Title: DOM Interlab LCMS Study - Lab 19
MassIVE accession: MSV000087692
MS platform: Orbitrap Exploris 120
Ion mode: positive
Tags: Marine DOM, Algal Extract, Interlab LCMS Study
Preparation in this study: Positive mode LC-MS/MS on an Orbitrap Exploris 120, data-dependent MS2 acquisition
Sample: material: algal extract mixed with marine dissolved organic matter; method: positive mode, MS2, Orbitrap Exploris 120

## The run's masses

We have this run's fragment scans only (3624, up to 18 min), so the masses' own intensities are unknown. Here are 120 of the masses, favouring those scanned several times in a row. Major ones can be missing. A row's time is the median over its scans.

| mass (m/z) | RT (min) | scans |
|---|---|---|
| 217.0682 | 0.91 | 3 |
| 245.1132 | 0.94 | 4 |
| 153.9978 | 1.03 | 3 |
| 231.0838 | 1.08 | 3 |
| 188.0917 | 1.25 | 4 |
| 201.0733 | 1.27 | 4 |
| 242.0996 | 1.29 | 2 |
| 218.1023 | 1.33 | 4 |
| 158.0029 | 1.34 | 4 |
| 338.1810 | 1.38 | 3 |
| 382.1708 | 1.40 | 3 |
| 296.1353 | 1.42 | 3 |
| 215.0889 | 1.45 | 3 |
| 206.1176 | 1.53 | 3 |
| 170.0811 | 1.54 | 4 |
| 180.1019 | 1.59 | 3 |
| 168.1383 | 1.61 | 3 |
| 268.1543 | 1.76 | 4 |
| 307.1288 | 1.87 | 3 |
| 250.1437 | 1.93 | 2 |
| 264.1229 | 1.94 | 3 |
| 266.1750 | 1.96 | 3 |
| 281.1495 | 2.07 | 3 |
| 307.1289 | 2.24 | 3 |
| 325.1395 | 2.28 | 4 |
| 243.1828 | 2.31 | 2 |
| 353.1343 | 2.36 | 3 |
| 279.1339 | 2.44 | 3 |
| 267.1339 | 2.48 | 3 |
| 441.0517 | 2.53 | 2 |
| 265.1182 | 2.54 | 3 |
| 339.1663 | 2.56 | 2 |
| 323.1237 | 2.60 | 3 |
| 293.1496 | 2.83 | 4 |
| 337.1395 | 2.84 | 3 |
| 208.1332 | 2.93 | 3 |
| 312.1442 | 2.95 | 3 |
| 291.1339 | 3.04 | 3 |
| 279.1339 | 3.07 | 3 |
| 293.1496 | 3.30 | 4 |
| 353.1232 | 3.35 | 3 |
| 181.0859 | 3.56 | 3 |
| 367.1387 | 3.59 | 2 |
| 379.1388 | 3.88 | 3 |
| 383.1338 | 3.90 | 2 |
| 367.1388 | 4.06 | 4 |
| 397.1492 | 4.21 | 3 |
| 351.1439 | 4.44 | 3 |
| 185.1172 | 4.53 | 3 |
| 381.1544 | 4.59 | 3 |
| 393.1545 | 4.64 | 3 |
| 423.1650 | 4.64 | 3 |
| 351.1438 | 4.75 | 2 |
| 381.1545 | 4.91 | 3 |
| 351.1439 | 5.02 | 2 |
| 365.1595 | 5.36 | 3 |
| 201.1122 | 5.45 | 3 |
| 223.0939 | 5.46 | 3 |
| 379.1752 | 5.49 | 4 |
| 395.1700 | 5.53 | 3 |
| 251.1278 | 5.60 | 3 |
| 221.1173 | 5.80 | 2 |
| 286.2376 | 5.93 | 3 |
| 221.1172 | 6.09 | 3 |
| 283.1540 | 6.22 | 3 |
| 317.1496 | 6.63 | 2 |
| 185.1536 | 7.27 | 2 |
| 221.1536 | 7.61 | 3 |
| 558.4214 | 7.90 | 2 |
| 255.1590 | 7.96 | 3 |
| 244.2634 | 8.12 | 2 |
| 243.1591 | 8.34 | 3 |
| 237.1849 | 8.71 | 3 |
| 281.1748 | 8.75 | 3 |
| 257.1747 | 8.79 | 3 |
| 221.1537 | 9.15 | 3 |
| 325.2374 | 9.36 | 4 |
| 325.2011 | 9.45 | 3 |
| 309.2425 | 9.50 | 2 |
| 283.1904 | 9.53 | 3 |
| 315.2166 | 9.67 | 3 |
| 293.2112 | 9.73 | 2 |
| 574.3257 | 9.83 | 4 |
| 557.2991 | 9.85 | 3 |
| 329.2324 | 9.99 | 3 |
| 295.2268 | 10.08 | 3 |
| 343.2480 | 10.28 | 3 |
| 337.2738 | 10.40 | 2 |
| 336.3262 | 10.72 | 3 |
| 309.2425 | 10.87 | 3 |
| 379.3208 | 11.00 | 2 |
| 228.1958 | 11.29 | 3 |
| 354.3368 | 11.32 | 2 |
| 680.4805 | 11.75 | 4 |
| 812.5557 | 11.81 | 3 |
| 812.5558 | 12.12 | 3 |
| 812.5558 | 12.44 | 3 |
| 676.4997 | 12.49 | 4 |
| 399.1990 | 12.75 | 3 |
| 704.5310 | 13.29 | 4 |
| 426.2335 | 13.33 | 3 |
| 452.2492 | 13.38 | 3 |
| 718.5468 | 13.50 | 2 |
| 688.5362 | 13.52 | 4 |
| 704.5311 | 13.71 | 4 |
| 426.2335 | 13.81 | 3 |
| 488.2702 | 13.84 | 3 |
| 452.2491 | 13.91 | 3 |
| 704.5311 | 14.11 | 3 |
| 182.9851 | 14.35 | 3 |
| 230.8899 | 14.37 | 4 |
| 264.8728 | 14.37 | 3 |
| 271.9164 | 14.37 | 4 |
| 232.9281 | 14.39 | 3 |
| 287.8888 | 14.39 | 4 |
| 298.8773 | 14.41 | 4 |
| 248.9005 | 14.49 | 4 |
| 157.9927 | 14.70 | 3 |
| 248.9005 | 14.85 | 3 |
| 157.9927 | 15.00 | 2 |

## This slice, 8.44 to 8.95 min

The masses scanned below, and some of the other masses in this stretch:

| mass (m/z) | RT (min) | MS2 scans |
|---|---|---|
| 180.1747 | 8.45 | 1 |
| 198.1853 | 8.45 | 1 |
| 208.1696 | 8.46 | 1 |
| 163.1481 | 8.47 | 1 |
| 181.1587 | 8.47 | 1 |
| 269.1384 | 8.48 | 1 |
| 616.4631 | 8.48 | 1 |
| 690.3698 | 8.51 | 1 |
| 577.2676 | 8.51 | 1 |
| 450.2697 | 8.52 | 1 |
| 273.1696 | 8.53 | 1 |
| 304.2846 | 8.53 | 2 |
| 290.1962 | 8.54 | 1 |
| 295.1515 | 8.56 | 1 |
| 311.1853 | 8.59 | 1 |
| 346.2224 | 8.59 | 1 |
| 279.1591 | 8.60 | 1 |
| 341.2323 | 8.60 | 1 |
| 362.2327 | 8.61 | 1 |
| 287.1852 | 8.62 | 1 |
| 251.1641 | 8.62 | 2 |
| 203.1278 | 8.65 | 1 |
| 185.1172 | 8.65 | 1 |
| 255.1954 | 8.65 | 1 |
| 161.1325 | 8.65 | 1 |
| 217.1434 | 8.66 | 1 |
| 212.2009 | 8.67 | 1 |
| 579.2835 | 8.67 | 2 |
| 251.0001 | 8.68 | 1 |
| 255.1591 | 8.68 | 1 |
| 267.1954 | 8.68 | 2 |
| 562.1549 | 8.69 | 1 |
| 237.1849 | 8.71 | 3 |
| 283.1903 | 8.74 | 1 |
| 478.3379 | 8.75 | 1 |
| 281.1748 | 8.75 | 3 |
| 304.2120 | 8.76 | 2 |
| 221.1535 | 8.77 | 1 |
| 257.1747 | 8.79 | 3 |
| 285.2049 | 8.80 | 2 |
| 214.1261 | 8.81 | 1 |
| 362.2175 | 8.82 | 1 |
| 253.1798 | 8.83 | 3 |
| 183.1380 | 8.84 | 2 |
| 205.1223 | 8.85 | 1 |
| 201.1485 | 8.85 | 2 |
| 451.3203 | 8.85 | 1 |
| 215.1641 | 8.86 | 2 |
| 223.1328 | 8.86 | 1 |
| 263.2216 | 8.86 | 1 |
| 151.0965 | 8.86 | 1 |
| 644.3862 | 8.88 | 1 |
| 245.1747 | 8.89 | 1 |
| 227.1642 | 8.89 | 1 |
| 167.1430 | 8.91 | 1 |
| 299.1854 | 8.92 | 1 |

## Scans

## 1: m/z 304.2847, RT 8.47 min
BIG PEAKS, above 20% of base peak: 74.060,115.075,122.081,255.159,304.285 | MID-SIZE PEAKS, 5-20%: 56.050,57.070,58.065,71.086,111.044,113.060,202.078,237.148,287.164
Assigned product ions: 122.081 C4H12NO3+, 115.075 C6H11O2+, 74.060 C3H8NO+, 57.070 C4H9+. Best ion formula, uncertain: C17H38NO3+. Estimated probability 0.62.

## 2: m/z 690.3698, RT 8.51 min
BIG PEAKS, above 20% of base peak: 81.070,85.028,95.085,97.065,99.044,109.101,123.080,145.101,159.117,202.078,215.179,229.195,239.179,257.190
Peaks explained: 257.190 C18H25O+, 215.179 C16H23+. Best ion formula, uncertain: C33H56NO14+. Estimated probability 0.66.

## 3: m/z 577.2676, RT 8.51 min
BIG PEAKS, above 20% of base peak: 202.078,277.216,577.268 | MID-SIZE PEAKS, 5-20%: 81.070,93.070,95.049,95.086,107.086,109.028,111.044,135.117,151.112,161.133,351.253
Candidate ion formulas, none certain: C27H45O11S+ 0.72. The first would be C27H44O11S as [M+H]+. If C27H45O11S+: assigned product ions: 351.253 C21H35O4+, 277.216 C18H29O2+.

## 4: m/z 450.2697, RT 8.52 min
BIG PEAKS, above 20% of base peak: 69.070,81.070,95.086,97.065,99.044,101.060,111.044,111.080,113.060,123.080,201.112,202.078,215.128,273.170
Assigned ions: 215.128 C11H19O4+, 113.060 C6H9O2+, 99.044 C5H7O2+, 97.065 C6H9O+. C21H40NO9+; most likely C21H36O9 as [M+NH4]+. No structure assigned. Estimated probability 0.92.

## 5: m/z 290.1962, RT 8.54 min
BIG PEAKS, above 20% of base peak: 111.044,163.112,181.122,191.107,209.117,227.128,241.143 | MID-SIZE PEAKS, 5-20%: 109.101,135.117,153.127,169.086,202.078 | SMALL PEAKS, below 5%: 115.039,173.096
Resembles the [M+NH4]+ spectrum of 4-Oxododecanedioic acid (O=C(O)CCCCCCCC(=O)CCC(=O)O, m/z 262.1649); the precursor differs by +C2H4. 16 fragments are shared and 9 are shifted. So [M+NH4]+ of C14H24O5. The link is tentative.

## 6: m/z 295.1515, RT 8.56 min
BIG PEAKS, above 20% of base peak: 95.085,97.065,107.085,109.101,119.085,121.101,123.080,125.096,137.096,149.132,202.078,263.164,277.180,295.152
C14H24NaO5+; most likely C14H24O5 as [M+Na]+. No structure assigned. A better scan would help confirm this. Estimated probability 0.87.

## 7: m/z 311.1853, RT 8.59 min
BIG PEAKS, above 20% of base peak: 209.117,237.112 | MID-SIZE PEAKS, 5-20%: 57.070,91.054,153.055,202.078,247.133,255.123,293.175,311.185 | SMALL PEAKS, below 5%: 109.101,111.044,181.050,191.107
Fragments: 237.112 C13H17O4+, 209.117 C12H17O3+. Ion formula C17H27O5+; adduct and structure open. Estimated probability 0.99.

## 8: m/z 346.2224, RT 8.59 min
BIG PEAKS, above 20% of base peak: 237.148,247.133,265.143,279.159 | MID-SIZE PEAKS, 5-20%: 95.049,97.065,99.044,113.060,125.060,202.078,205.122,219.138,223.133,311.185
Assigned product ions: 279.159 C16H23O4+, 247.133 C15H19O3+. C17H32NO6+; most likely C17H28O6 as [M+NH4]+. No structure assigned. Estimated probability 0.96.

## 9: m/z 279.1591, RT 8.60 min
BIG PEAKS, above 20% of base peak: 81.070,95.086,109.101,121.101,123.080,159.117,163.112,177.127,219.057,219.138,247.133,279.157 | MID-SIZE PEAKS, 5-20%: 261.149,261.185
Assigned ions: 247.133 C15H19O3+, 109.101 C8H13+, 95.086 C7H11+, 81.070 C6H9+. Ion formula C16H23O4+; adduct and structure open. Estimated probability 0.99.

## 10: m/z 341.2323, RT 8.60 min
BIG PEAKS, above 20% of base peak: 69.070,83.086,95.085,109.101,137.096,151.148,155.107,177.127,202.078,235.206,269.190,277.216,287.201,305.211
Assigned product ions: 305.211 C19H29O3+, 287.201 C19H27O2+. Ion formula C19H33O5+; adduct and structure open. Estimated probability 0.92.

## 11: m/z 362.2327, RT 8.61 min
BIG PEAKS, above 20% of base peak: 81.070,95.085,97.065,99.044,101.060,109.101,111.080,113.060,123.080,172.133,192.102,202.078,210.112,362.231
Ion formula C21H32NO4+; adduct and structure open. Estimated probability 0.99.

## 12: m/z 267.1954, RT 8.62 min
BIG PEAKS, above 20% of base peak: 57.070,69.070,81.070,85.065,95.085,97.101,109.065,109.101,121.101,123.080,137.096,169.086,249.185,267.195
C16H27O3+; most likely C16H26O3 as [M+H]+. No structure assigned. Estimated probability 0.78.
Structure candidates for C16H26O3 [M+H]+, most likely first: 9-(5-propylfuran-2-yl)nonanoic acid, CCCc1ccc(CCCCCCCCC(=O)O)o1 23%; 5-Butyl-2-furanoctanoic acid, CCCCc1ccc(CCCCCCCC(=O)O)o1 13%; something else 64%

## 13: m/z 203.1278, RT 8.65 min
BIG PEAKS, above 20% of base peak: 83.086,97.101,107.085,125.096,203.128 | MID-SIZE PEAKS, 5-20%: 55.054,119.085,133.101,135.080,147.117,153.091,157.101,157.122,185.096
Fragments: 125.096 C8H13O+, 107.085 C8H11+, 97.101 C7H13+, 83.086 C6H11+. Ion formula C10H19O4+; adduct and structure open. May be an in-source fragment. Estimated probability 1.00.

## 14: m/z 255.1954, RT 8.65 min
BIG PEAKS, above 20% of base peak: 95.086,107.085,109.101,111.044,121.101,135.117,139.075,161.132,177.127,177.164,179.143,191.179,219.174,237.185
Fragment formulas: 237.185 C15H25O2+, 191.179 C14H23+, 177.127 C12H17O+, 109.101 C8H13+. Ion formula C15H27O3+; adduct and structure open. Estimated probability 1.00.

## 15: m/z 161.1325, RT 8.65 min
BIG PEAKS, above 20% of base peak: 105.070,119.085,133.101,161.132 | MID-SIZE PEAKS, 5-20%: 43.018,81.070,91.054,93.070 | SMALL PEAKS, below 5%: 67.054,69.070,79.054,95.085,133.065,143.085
Assigned product ions: 133.101 C10H13+, 119.085 C9H11+, 105.070 C8H9+. Ion formula C12H17+; adduct and structure open. Estimated probability 0.99.

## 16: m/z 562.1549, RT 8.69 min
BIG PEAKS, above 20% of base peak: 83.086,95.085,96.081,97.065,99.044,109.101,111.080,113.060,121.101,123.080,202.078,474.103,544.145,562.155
Mass differences fit H2O to 544.145. Small ions: 113.060 C6H9O2+, 99.044 C5H7O2+, 97.065 C6H9O+, 96.081 C6H10N+, 95.085 C7H11+. Candidate ion formulas, none certain: C26H28NO13+ 0.84.

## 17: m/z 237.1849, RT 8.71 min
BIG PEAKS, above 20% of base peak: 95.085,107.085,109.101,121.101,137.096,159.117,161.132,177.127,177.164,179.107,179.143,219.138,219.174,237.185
Assigned product ions: 219.174 C15H23O+, 179.107 C11H15O2+, 177.127 C12H17O+, 159.117 C12H15+, 109.101 C8H13+, 95.085 C7H11+. Ion formula C15H25O2+; adduct and structure open. Estimated probability 1.00. Likely class: Prenol lipids.

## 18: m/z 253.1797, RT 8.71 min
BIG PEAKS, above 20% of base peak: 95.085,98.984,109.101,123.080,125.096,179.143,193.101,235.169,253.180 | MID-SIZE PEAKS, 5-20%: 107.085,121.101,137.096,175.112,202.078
Mass differences fit H2O to 235.169. Fragment formulas: 109.101 C8H13+, 95.085 C7H11+. Ion formula C15H25O3+; adduct and structure open. Estimated probability 1.00.

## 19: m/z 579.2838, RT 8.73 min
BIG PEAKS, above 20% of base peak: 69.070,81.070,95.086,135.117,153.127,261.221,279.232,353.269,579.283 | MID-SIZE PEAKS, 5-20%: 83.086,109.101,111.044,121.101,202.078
Candidate ion formulas, none certain: C27H47O11S+ 0.78; C27H49O9P2+ 0.16. The first would be C27H46O11S as [M+H]+. If C27H47O11S+: fragments: 353.269 C21H37O4+, 279.232 C18H31O2+, 153.127 C10H17O+, 95.086 C7H11+.

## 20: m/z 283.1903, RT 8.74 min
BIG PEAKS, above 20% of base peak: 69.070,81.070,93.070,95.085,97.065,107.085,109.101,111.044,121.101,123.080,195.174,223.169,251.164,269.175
Fragments: 269.175 C15H25O4+, 251.164 C15H23O3+, 195.174 C13H23O+, 111.044 C6H7O2+. C16H27O4+; most likely C16H26O4 as [M+H]+. No structure assigned. Estimated probability 0.87.

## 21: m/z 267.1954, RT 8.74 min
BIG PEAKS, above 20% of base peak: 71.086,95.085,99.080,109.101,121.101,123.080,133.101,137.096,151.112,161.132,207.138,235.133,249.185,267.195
Mass differences fit H2O to 249.185. Ion formula C16H27O3+; adduct and structure open. Estimated probability 1.00.

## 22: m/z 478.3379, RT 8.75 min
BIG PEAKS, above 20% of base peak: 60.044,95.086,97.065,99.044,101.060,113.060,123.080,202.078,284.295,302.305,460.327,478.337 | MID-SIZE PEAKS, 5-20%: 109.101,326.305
Fragments: 302.305 C18H40NO2+, 284.295 C18H38NO+. Ion formula C24H48NO8+; adduct and structure open. Estimated probability 0.97.

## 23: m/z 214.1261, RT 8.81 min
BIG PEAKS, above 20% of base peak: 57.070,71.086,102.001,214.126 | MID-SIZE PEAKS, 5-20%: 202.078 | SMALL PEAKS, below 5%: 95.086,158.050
Peaks explained: 102.001 C3H4NOS+, 71.086 C5H11+, 57.070 C4H9+. [M+H]+ of C11H19NOS: Octhilinone, CCCCCCCCn1sccc1=O. Estimated probability 0.95.
Structure candidates for C11H19NOS [M+H]+, most likely first: Octhilinone, CCCCCCCCn1sccc1=O 95%; something else 5%

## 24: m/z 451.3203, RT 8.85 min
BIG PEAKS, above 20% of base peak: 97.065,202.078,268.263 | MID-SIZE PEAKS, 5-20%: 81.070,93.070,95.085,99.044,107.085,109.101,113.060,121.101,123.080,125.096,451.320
Best ion formula, uncertain: C30H43O3+. This spectrum alone may not be enough to confirm it. Estimated probability 0.58.

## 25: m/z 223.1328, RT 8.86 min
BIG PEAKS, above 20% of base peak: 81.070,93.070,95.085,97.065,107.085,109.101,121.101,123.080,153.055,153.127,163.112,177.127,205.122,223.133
Assigned product ions: 205.122 C13H17O2+, 163.112 C11H15O+, 153.127 C10H17O+, 107.085 C8H11+. Ion formula C13H19O3+; adduct and structure open. Estimated probability 1.00.

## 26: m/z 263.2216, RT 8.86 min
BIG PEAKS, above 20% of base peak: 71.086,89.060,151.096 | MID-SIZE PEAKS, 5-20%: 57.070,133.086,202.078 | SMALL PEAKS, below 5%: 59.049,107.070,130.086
Assigned ions: 151.096 C6H15O4+, 71.086 C5H11+, 57.070 C4H9+. Tentatively 2-[2-(2-octoxyethoxy)ethoxy]ethanol, CCCCCCCCOCCOCCOCCO (C14H30O4, [M+H]+). Estimated probability 0.69. Likely class: Organooxygen compounds.
Structure candidates for C14H30O4 [M+H]+, most likely first: 2-[2-(2-octoxyethoxy)ethoxy]ethanol, CCCCCCCCOCCOCCOCCO 69%; 2-[2-[2-(2-ethylhexoxy)ethoxy]ethoxy]ethanol, CCCCC(CC)COCCOCCOCCO 4%; something else 27%

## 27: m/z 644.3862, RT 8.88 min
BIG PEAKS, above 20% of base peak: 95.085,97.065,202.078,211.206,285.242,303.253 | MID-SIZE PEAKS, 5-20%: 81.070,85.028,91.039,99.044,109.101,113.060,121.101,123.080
Small ions: 109.101 C8H13+, 99.044 C5H7O2+, 97.065 C6H9O+, 95.085 C7H11+, 91.039 C3H7O3+.

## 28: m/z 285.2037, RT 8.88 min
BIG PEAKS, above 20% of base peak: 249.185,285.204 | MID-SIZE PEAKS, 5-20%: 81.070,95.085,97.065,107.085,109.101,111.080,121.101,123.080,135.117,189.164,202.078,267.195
Ion formula C14H30NaO4+; adduct and structure open. Estimated probability 0.98. Likely class: Organooxygen compounds. Another ion of the same compound would help confirm this.

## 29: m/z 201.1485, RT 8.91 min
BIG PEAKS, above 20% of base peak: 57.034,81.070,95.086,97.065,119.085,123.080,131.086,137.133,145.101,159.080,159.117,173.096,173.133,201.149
Mass differences fit CH2O2 + H2O to 137.133. Assigned ions: 95.086 C7H11+, 81.070 C6H9+, 57.034 C3H5O+. C11H21O3+; most likely C11H20O3 as [M+H]+. No structure assigned. Estimated probability 0.81.

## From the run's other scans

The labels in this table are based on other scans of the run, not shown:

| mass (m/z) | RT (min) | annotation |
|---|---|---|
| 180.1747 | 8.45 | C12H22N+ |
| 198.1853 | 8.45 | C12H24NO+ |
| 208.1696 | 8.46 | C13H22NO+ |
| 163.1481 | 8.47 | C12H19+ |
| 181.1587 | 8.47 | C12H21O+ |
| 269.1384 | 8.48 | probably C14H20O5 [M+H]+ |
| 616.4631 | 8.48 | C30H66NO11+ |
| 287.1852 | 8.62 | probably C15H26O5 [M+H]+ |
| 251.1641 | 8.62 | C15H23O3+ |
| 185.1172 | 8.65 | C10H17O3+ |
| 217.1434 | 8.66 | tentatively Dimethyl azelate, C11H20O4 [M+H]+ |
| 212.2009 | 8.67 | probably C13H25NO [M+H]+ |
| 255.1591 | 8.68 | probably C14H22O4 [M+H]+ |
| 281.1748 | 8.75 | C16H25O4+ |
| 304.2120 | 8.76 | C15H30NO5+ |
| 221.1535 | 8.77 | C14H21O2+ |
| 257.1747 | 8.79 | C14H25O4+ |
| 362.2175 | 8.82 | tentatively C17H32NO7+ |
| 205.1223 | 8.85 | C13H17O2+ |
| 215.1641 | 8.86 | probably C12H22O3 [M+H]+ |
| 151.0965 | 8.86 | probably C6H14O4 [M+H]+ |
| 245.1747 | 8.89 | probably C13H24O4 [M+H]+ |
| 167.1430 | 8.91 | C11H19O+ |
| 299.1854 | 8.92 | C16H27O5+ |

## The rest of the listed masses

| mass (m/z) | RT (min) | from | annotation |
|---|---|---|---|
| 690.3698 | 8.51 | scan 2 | tentatively C33H56NO14+ |
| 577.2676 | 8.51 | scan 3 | no label |
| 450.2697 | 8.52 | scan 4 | probably C21H36O9 [M+NH4]+ |
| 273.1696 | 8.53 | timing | probably [M+H]+ of the molecule that gives 290.1962 (C14H24O5) |
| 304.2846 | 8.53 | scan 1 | tentatively C17H38NO3+ |
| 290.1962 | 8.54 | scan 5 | probably C14H24O5 [M+NH4]+ |
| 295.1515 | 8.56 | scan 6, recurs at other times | probably C14H24O5 [M+Na]+ (perhaps background, or a peak's tail) |
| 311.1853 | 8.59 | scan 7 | C17H27O5+ |
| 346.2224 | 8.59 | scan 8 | probably C17H28O6 [M+NH4]+ |
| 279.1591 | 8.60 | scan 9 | C16H23O4+ |
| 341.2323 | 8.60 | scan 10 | C19H33O5+ |
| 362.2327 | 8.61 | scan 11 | C21H32NO4+ |
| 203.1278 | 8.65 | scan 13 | C10H19O4+ |
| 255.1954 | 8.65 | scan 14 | C15H27O3+ |
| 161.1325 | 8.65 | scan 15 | C12H17+ |
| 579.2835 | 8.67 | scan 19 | no label |
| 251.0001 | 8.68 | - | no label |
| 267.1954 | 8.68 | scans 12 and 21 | probably C16H26O3 [M+H]+ |
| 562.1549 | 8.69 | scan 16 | no label |
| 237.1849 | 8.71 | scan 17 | C15H25O2+ |
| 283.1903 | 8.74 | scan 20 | probably C16H26O4 [M+H]+ |
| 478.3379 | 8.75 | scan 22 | C24H48NO8+ |
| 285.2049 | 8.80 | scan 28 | probably C14H30NaO4+ |
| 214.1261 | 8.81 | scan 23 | Octhilinone, C11H19NOS [M+H]+, usually a lab contaminant |
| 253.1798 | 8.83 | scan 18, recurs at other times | C15H25O3+ (perhaps background, or a peak's tail) |
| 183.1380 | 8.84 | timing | probably [M+H-H2O]+ of the molecule that gives 201.1485 (C11H20O3) |
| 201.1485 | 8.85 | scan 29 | probably C11H20O3 [M+H]+ |
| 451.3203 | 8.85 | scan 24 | tentatively C30H43O3+ |
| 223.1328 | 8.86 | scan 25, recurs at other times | C13H19O3+ (perhaps background, or a peak's tail) |
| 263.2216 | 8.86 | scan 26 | tentatively 2-[2-(2-octoxyethoxy)ethoxy]ethanol, C14H30O4 [M+H]+, usually a lab contaminant |
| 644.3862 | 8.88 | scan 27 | no label |
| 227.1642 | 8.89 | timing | probably [M+H-H2O]+ of the molecule that gives 245.1747 (C13H24O4) |

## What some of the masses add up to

- At 8.54 min, 2 masses probably come from one molecule, C14H24O5: 290.1962 [M+NH4]+ and 273.1696 [M+H]+.
- At 8.85 min, 2 masses probably come from one molecule, C11H20O3: 201.1485 [M+H]+ and 183.1380 [M+H-H2O]+.
- At 8.89 min, 2 masses probably come from one molecule, C13H24O4: 245.1747 [M+H]+ and 227.1642 [M+H-H2O]+.